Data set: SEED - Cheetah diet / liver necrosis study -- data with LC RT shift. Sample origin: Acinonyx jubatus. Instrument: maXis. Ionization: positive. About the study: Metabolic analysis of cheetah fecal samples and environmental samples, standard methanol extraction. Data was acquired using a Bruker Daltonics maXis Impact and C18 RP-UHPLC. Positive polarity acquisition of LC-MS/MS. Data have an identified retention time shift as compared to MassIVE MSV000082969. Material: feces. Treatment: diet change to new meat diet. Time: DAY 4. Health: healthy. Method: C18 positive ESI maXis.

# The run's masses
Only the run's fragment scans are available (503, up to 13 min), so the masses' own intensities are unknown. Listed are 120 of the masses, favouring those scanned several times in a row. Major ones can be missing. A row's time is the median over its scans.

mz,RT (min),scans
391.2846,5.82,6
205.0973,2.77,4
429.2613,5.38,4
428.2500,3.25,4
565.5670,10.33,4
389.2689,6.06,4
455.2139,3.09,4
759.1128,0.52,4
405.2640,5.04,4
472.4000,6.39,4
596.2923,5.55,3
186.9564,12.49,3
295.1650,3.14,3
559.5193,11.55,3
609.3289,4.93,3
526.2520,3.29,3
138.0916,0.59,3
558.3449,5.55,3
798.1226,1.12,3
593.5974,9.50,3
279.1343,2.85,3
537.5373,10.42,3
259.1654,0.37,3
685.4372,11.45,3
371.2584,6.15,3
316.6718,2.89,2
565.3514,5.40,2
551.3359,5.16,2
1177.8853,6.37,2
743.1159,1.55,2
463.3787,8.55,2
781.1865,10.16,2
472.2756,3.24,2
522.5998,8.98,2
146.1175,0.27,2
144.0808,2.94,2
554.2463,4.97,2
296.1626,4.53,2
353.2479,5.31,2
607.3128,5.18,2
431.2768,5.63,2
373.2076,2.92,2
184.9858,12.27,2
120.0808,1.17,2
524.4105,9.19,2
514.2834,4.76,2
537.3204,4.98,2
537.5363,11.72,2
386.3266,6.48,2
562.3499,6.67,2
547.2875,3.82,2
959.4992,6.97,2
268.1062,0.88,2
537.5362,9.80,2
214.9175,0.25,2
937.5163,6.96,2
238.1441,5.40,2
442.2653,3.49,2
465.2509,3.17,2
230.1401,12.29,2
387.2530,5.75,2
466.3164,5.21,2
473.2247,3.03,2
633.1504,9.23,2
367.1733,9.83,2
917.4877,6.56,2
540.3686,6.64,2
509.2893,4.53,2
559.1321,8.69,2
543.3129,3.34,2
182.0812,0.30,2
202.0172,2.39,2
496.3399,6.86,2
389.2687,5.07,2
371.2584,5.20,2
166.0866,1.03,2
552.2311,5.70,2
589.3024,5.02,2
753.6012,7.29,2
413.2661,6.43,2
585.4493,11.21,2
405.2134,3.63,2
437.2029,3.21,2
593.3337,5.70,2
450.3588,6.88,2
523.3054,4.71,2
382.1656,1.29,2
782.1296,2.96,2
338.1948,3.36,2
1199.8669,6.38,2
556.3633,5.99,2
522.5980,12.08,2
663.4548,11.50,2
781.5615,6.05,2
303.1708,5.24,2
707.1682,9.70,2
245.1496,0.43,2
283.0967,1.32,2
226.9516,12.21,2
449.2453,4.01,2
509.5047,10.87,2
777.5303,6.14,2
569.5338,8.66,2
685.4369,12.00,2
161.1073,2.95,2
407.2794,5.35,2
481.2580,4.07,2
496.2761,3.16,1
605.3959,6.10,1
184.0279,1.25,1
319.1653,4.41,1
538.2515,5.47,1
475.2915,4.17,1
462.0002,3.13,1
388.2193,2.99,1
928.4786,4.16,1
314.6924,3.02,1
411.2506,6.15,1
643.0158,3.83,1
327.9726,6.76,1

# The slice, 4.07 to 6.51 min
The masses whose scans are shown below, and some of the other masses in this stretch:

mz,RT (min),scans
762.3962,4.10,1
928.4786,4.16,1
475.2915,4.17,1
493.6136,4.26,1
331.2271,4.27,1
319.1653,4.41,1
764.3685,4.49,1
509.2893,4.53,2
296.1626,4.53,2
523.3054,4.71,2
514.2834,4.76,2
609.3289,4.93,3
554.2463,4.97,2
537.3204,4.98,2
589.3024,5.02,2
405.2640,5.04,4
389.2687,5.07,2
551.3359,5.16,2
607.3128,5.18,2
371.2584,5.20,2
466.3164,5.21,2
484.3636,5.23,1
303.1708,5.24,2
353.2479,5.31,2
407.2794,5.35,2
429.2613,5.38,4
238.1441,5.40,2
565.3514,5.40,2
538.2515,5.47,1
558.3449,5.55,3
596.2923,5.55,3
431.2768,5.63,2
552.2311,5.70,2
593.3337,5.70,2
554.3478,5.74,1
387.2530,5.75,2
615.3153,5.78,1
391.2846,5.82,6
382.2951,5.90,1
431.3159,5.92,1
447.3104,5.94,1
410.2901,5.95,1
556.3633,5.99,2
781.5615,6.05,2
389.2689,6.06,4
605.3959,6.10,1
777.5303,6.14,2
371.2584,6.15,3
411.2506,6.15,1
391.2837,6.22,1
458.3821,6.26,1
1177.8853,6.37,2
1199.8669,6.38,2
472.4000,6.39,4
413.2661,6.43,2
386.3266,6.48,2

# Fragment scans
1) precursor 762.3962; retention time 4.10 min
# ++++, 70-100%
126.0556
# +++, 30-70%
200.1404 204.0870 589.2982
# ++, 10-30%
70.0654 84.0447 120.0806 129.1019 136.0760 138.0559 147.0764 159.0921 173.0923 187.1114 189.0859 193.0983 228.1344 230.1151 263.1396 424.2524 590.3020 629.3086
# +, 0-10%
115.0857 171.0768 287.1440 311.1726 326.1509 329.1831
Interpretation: Small ions: 173.0923 C7H13N2O3+, 171.0768 C7H11N2O3+, 159.0921 C10H11N2+, 147.0764 C5H11N2O3+, 136.0760 C8H10NO+, 126.0556 C6H8NO2+, 120.0806 C8H10N+, 84.0447 C4H6NO+, 70.0654 C4H8N+. Commonly read as 159.0921 (tryptophan immonium), 136.0760 (tyrosine immonium), 70.0654 (proline immonium), though other structures fit. No formula scored well. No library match.

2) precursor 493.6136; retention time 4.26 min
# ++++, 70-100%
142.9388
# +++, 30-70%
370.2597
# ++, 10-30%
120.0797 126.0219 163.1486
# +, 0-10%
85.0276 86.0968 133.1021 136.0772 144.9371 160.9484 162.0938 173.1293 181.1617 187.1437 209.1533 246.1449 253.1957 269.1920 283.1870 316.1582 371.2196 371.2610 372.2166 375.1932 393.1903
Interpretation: Small ions: 163.1486 C12H19+, 86.0968 C5H12N+. No formula scored well. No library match.

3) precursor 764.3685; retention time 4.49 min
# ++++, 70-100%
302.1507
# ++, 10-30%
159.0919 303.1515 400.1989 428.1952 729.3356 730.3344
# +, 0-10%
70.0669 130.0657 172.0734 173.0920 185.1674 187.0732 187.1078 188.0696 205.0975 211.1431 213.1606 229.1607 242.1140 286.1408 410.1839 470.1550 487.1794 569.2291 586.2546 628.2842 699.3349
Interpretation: Small ions: 173.0920 C7H13N2O3+, 159.0919 C10H11N2+, 130.0657 C9H8N+. Commonly read as 159.0919 (tryptophan immonium), though other structures fit. No formula scored well. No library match.

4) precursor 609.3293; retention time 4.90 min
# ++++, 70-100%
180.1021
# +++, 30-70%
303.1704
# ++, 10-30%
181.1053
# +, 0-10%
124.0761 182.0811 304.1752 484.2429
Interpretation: C33H45N4O7+; most likely C33H44N4O7 as [M+H]+. No structure assigned. Estimated probability 0.87.
Peak assignments:
  m/z 124.0761 C7H10NO+
  m/z 180.1021 C10H14NO2+
  m/z 182.0811 C9H12NO3+
  m/z 303.1704 C17H23N2O3+
  m/z 484.2429 C26H34N3O6+

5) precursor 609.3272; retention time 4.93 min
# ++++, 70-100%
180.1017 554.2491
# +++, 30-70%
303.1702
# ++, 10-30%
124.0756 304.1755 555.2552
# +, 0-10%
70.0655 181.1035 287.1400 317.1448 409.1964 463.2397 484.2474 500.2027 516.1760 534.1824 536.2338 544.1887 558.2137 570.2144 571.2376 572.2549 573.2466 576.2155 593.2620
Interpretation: C33H45N4O7+; most likely C33H44N4O7 as [M+H]+. No structure assigned. A better scan would help confirm this. Estimated probability 0.81.
Peak assignments:
  m/z 70.0655 C4H8N+
  m/z 124.0756 C7H10NO+
  m/z 180.1017 C10H14NO2+
  m/z 287.1400 C16H19N2O3+
  m/z 303.1702 C17H23N2O3+
  m/z 317.1448 C12H21N4O6+
  m/z 409.1964 C20H29N2O7+
  m/z 463.2397 C31H31N2O2+
  m/z 484.2474 C31H34NO4+
Ranked candidates for C33H44N4O7 [M+H]+:
  CCC1=C(C)C(Cc2[nH]c(Cc3[nH]c(CC4NC(=O)C(C)=C4CCO)c(C)c3CCC(=O)O)c(CCC(=O)O)c2C)NC1=O 25%
  CC=C1C(=O)NC(Cc2[nH]c(Cc3[nH]c(=CC4NC(=O)C(C)C4CC)c(=CO)c3CCC(=O)O)c(CCC(=O)O)c2C)C1C 3%
  CCC1C(=O)NC(Cc2[nH]c(Cc3[nH]c(C=C4NC(=O)C(C)C4CC)c(C)c3CCC(=O)O)c(CCC(=O)O)c2C)C1=CO 3%
  none of these 69%

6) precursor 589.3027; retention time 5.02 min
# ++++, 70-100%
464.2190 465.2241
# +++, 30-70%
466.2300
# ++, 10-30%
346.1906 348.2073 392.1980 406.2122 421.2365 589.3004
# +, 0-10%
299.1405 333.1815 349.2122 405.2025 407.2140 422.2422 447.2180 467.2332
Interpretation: C33H41N4O6+; most likely C33H40N4O6 as [M+H]+. No structure assigned. Estimated probability 0.87. Class: Tetrapyrroles and derivatives.
Peak assignments:
  m/z 333.1815 C18H25N2O4+
  m/z 346.1906 C22H24N3O+
  m/z 348.2073 C22H26N3O+
  m/z 392.1980 C23H26N3O3+
  m/z 405.2025 C21H29N2O6+
  m/z 406.2122 C24H28N3O3+
  m/z 447.2180 C28H31O5+
  m/z 464.2190 C26H30N3O5+
  m/z 589.3004 C33H41N4O6+ (precursor)
Ranked candidates for C33H40N4O6 [M+H]+:
  CC=C1C(=CC2=NC(=Cc3[nH]c(CC4NC(=O)C(CC)=C4C)c(C)c3CCC(=O)O)C(CCC(=O)O)=C2C)NC(=O)C1C (in silico) 13%
  none of these 87%

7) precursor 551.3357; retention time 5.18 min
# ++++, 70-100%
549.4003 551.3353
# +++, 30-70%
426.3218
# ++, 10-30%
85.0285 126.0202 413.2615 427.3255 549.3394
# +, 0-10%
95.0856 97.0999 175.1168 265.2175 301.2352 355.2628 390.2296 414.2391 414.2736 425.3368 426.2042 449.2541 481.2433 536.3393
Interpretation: Ion formula C26H51N2O8S+; adduct and structure open. A better scan would help confirm this.

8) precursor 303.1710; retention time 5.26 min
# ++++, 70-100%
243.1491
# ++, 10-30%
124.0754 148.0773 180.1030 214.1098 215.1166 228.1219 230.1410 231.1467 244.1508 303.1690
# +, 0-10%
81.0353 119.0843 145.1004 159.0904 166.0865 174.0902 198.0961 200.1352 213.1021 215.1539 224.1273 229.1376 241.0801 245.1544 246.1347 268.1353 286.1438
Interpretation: C17H23N2O3+; most likely C17H22N2O3 as [M+H]+. No structure assigned. A better scan would help confirm this. Estimated probability 0.86.
Peak assignments:
  m/z 124.0754 C7H10NO+
  m/z 145.1004 C11H13+
  m/z 166.0865 C9H12NO2+
  m/z 180.1030 C10H14NO2+
  m/z 213.1021 C13H13N2O+ loss of C4H10O2
  m/z 214.1098 C13H14N2O+•
  m/z 215.1539 C14H19N2+ loss of C3H4O3
  m/z 230.1410 C14H18N2O+•
  m/z 243.1491 C15H19N2O+ loss of C2H4O2
  m/z 286.1438 C17H20NO3+ loss of NH3
  m/z 303.1690 C17H23N2O3+ (precursor)
Ranked candidates for C17H22N2O3 [M+H]+:
  CCC1=C(C)C(=O)NC1=Cc1[nH]c(C)c(CCC(=O)O)c1C 24%
  CCC1=C(CC)C(=Cc2[nH]cc(CCC(=O)O)c2C)NC1=O 4%
  CCC1=C(C)C(=O)NC1=Cc1cc(C)c(CCCC(=O)O)[nH]1 4%
  none of these 68%

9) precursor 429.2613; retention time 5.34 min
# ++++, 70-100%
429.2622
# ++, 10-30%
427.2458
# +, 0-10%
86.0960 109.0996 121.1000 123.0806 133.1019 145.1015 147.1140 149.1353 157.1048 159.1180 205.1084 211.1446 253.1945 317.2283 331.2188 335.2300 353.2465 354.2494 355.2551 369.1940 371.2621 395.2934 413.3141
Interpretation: Ion formula C24H38NaO5+; adduct and structure open.

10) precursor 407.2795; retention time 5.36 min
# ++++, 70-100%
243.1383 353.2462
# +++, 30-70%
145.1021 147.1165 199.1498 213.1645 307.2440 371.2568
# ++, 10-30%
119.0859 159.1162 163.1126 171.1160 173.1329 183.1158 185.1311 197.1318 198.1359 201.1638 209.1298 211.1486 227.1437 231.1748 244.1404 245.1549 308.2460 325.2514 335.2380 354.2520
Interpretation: [M+H]+ of C24H38O5, probably 3-alpha-7-beta-12-keto, CC(CCC(=O)O)C1CCC2C3C(O)CC4CC(O)CCC4(C)C3CC(=O)C12C.

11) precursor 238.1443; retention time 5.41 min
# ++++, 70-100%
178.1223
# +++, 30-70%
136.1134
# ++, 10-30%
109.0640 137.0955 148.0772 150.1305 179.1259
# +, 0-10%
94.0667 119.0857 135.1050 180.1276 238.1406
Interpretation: C13H20NO3+; most likely C13H19NO3 as [M+H]+. No structure assigned. A better scan would help confirm this. Estimated probability 0.83.
Peak assignments:
  m/z 109.0640 C7H9O+
  m/z 119.0857 C9H11+
  m/z 137.0955 C9H13O+
  m/z 178.1223 C11H16NO+ loss of C2H4O2

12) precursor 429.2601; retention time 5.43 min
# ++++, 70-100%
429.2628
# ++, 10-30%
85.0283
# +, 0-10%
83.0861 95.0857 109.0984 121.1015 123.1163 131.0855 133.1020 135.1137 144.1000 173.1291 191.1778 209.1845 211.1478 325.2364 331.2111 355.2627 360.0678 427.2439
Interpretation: Elutes with scan 10, and together they fit one molecule, C24H38O5, as [M+H]+ there and [M+Na]+ here. So this ion is probably C24H38NaO5+.
Peak assignments:
  m/z 83.0861 C6H11+
  m/z 85.0283 C4H5O2+
  m/z 95.0857 C7H11+
  m/z 121.1015 C9H13+
  m/z 123.1163 C9H15+
  m/z 131.0855 C10H11+
  m/z 133.1020 C10H13+
  m/z 211.1478 C16H19+
  m/z 355.2627 C24H35O2+
  m/z 429.2628 C24H38NaO5+ (precursor)
Ranked candidates for C24H38O5 [M+Na]+:
  3-alpha-7-beta-12-keto, CC(CCC(=O)O)C1CCC2C3C(O)CC4CC(O)CCC4(C)C3CC(=O)C12C 5%
  3alpha,9alpha-Dihydroxy-11-oxo-5beta-cholan-24-oic Acid, CC(CCC(=O)O)C1CCC2C3CCC4CC(O)CCC4(C)C3(O)C(=O)CC12C 4%
  CC(CCC(=O)O)C1CCC2C3C(O)CC4CC(O)CCC4(C)C3C(=O)CC12C 3%
  none of these 88%

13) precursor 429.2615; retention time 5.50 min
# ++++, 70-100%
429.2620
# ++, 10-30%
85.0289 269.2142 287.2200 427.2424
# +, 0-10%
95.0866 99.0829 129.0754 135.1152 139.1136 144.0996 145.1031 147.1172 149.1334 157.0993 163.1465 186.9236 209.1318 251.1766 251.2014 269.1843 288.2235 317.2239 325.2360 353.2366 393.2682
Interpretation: Elutes with scan 10, and together they fit one molecule, C24H38O5, as [M+H]+ there and [M+Na]+ here. The ion is then C24H38NaO5+.

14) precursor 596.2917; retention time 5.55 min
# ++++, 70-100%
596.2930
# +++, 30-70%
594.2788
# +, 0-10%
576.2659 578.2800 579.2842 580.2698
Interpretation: Losses from the precursor: H2O to 578.2800. Formula candidates: C27H50NO9S2+ 0.69. The first would be C27H49NO9S2 as [M+H]+. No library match.

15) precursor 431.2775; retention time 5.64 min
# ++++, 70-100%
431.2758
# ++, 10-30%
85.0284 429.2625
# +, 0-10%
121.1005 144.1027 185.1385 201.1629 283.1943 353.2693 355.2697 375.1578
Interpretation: Ion formula C24H40NaO5+; adduct and structure open. A better scan would help confirm this.

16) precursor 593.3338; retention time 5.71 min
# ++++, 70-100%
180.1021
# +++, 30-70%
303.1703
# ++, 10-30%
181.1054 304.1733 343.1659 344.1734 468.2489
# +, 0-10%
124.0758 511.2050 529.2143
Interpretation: Tentatively Urobilinogen, CCC1=C(C)C(Cc2[nH]c(Cc3[nH]c(CC4NC(=O)C(C)=C4CC)c(C)c3CCC(=O)O)c(CCC(=O)O)c2C)NC1=O (C33H44N4O6, [M+H]+). Estimated probability 0.68. Class: Tetrapyrroles and derivatives.
Peak assignments:
  m/z 124.0758 C7H10NO+
  m/z 180.1021 C10H14NO2+
  m/z 303.1703 C17H23N2O3+
  m/z 343.1659 C19H23N2O4+
  m/z 344.1734 C19H24N2O4+•
  m/z 468.2489 C26H34N3O5+
Ranked candidates for C33H44N4O6 [M+H]+:
  Urobilinogen, CCC1=C(C)C(Cc2[nH]c(Cc3[nH]c(CC4NC(=O)C(C)=C4CC)c(C)c3CCC(=O)O)c(CCC(=O)O)c2C)NC1=O 68%
  CCC1=C(C)C(Cc2[nH]c(Cc3[nH]c(CC4NC(=O)C(CC)=C4C)c(C)c3CCC(=O)O)c(CCC(=O)O)c2C)NC1=O 6%
  none of these 26%

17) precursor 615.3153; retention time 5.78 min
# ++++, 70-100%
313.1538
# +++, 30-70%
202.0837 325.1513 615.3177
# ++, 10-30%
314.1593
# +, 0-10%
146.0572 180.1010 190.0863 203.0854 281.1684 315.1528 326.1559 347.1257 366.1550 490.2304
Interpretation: Elutes with scan 16, and the two masses fit one molecule, C33H44N4O6, as [M+H]+ there and [M+Na]+ here. [M+Na]+ of C33H44N4O6, probably Urobilinogen, CCC1=C(C)C(Cc2[nH]c(Cc3[nH]c(CC4NC(=O)C(C)=C4CC)c(C)c3CCC(=O)O)c(CCC(=O)O)c2C)NC1=O. Estimated probability 0.71.
Peak assignments:
  m/z 146.0572 C7H9NNaO+
  m/z 190.0863 C11H12NO2+
  m/z 202.0837 C10H13NNaO2+
  m/z 313.1538 C18H21N2O3+
  m/z 315.1528 C12H24N2NaO6+
  m/z 347.1257 C20H20NaO4+
  m/z 490.2304 C26H33N3NaO5+
  m/z 615.3177 C33H44N4NaO6+ (precursor)
Ranked candidates for C33H44N4O6 [M+Na]+:
  Urobilinogen, CCC1=C(C)C(Cc2[nH]c(Cc3[nH]c(CC4NC(=O)C(C)=C4CC)c(C)c3CCC(=O)O)c(CCC(=O)O)c2C)NC1=O 71%
  CCC1=C(C)C(Cc2[nH]c(Cc3[nH]c(CC4NC(=O)C(CC)=C4C)c(C)c3CCC(=O)O)c(CCC(=O)O)c2C)NC1=O 8%
  none of these 21%

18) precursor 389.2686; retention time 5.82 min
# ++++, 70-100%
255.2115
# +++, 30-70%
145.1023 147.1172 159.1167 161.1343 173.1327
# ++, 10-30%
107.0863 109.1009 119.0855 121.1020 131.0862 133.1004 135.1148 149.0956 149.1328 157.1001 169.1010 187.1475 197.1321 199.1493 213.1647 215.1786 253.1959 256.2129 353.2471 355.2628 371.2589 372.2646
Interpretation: Ion formula C24H37O4+; adduct and structure open. Estimated probability 0.99. Class: Steroids and steroid derivatives.
Peak assignments:
  m/z 107.0863 C8H11+
  m/z 109.1009 C8H13+
  m/z 119.0855 C9H11+
  m/z 121.1020 C9H13+
  m/z 131.0862 C10H11+
  m/z 133.1004 C10H13+
  m/z 147.1172 C11H15+
  m/z 149.0956 C10H13O+
  m/z 149.1328 C11H17+
  m/z 159.1167 C12H15+
  m/z 169.1010 C13H13+
  m/z 173.1327 C13H17+
  m/z 187.1475 C14H19+
  m/z 197.1321 C15H17+
  m/z 213.1647 C16H21+
  m/z 215.1786 C16H23+
  m/z 253.1959 C19H25+
  m/z 255.2115 C19H27+
  m/z 353.2471 C24H33O2+ loss of 2 H2O
  m/z 371.2589 C24H35O3+ loss of H2O

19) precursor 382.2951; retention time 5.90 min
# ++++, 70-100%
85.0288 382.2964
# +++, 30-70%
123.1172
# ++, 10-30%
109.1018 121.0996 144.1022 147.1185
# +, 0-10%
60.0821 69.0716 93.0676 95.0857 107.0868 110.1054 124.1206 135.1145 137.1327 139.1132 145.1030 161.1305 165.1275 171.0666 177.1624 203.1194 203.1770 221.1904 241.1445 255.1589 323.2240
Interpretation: Lipid: CAR 15:2 (C22H39NO4, [M+H]+).
Peak assignments:
  m/z 85.0288 C4H5O2+
  m/z 95.0857 C7H11+
  m/z 109.1018 C8H13+
  m/z 123.1172 C9H15+
  m/z 137.1327 C10H17+
  m/z 144.1022 C7H14NO2+
  m/z 165.1275 C11H17O+
  m/z 221.1904 C15H25O+
  m/z 241.1445 C13H21O4+
  m/z 255.1589 C14H23O4+
  m/z 382.2964 C22H40NO4+ (precursor)

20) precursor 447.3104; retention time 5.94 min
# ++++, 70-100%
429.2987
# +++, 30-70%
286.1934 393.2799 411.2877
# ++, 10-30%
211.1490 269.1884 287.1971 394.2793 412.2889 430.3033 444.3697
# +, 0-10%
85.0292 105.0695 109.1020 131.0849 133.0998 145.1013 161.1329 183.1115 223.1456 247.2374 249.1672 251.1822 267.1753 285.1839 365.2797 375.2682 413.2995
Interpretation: Ion formula C27H43O5+; adduct and structure open. Estimated probability 0.99.
Peak assignments:
  m/z 85.0292 C4H5O2+
  m/z 105.0695 C8H9+
  m/z 109.1020 C8H13+
  m/z 131.0849 C10H11+
  m/z 145.1013 C11H13+
  m/z 161.1329 C12H17+
  m/z 211.1490 C16H19+
  m/z 286.1934 C19H26O2+•
  m/z 375.2682 C27H35O+
  m/z 393.2799 C27H37O2+ loss of 3 H2O
  m/z 429.2987 C27H41O4+ loss of H2O

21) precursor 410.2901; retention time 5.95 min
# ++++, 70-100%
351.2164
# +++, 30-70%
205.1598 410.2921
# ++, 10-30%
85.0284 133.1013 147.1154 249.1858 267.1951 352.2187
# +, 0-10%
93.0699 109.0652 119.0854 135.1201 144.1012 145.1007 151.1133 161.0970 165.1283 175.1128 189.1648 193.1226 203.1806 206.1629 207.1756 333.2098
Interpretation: Ion formula C23H40NO5+; adduct and structure open. Estimated probability 0.96. Class: Fatty Acyls.
Peak assignments:
  m/z 85.0284 C4H5O2+
  m/z 93.0699 C7H9+
  m/z 109.0652 C7H9O+
  m/z 119.0854 C9H11+
  m/z 133.1013 C10H13+
  m/z 144.1012 C7H14NO2+
  m/z 145.1007 C11H13+
  m/z 161.0970 C11H13O+
  m/z 165.1283 C11H17O+
  m/z 175.1128 C12H15O+
  m/z 189.1648 C14H21+
  m/z 193.1226 C12H17O2+
  m/z 205.1598 C14H21O+
  m/z 249.1858 C16H25O2+
  m/z 267.1951 C16H27O3+
  m/z 351.2164 C20H31O5+ loss of C3H9N
  m/z 410.2921 C23H40NO5+ (precursor)

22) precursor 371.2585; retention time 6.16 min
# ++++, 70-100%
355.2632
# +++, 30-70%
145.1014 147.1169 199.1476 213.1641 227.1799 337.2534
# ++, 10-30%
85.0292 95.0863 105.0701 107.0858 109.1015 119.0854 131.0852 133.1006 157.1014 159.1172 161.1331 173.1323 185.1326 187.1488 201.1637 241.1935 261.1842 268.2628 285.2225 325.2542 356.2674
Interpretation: Ion formula C24H35O3+; adduct and structure open. Estimated probability 1.00.
Peak assignments:
  m/z 85.0292 C4H5O2+
  m/z 95.0863 C7H11+
  m/z 105.0701 C8H9+
  m/z 107.0858 C8H11+
  m/z 109.1015 C8H13+
  m/z 119.0854 C9H11+
  m/z 131.0852 C10H11+
  m/z 133.1006 C10H13+
  m/z 145.1014 C11H13+
  m/z 147.1169 C11H15+
  m/z 157.1014 C12H13+
  m/z 159.1172 C12H15+
  m/z 161.1331 C12H17+
  m/z 173.1323 C13H17+
  m/z 185.1326 C14H17+
  m/z 187.1488 C14H19+
  m/z 199.1476 C15H19+
  m/z 201.1637 C15H21+
  m/z 213.1641 C16H21+
  m/z 227.1799 C17H23+
  m/z 261.1842 C17H25O2+
  m/z 285.2225 C20H29O+ loss of C4H6O2

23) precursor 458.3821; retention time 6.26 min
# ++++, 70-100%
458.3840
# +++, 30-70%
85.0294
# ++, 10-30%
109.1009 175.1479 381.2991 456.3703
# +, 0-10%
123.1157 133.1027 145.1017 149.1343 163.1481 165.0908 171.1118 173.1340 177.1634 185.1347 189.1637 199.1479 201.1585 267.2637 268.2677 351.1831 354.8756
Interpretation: Small ions: 163.1481 C12H19+, 145.1017 C11H13+, 109.1009 C8H13+. No formula scored well. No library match.

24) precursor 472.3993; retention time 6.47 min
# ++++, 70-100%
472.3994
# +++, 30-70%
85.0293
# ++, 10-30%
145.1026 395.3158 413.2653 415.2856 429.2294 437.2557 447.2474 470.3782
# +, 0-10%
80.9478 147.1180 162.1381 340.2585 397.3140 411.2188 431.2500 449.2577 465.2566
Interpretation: Ion formula probably C27H54NO5+.

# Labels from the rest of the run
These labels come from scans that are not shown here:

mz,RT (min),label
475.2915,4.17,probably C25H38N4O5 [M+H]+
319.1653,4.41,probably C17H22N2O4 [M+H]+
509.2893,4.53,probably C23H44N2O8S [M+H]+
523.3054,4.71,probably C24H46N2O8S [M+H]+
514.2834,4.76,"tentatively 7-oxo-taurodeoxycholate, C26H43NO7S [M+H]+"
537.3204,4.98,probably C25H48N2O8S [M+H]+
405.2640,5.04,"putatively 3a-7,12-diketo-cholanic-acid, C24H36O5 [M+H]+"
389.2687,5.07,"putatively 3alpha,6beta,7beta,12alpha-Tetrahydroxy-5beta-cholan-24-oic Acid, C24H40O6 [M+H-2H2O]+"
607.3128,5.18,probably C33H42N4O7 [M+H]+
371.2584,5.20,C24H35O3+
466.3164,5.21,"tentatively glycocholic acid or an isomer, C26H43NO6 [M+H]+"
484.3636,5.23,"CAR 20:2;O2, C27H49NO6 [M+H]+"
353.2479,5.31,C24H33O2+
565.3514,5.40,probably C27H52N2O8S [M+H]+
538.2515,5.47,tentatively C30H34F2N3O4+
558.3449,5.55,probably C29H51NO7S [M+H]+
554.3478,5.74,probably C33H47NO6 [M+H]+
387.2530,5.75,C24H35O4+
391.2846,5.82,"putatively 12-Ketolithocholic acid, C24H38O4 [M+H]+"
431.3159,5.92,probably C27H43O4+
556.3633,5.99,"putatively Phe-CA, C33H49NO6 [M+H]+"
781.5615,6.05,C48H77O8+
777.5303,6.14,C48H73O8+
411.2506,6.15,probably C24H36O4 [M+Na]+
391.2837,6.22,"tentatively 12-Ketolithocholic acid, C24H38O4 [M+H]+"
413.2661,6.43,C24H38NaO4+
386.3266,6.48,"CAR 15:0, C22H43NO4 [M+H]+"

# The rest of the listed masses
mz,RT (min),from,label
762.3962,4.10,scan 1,unknown
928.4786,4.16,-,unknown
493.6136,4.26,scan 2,unknown
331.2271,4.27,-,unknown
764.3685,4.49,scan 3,unknown
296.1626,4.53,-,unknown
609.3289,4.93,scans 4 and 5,probably C33H44N4O7 [M+H]+
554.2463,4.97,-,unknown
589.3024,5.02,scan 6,probably C33H40N4O6 [M+H]+
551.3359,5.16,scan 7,probably C26H51N2O8S+
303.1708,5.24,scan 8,probably C17H22N2O3 [M+H]+
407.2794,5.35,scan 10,"likely 3-alpha-7-beta-12-keto, C24H38O5 [M+H]+"
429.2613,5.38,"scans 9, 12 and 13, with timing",probably [M+Na]+ of the molecule that gives 407.2794 (likely 3-alpha-7-beta-12-keto)
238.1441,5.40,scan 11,probably C13H19NO3 [M+H]+
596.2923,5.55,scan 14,unknown
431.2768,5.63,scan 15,probably C24H40NaO5+
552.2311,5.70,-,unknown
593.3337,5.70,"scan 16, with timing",probably [M+H]+ of the molecule that gives 615.3153 (likely Urobilinogen)
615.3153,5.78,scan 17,"likely Urobilinogen, C33H44N4O6 [M+Na]+"
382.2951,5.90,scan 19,"CAR 15:2, C22H39NO4 [M+H]+"
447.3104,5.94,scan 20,C27H43O5+
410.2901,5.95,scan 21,C23H40NO5+
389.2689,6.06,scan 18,C24H37O4+
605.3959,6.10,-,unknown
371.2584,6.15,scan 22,C24H35O3+
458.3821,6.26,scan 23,unknown
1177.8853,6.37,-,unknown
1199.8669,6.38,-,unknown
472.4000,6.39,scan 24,tentatively C27H54NO5+

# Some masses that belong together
- At 5.35 min, 2 masses probably come from one molecule, likely 3-alpha-7-beta-12-keto (C24H38O5): 407.2794 [M+H]+ and 429.2613 [M+Na]+.
- At 5.78 min, 2 masses probably come from one molecule, likely Urobilinogen (C33H44N4O6): 615.3153 [M+Na]+ and 593.3337 [M+H]+.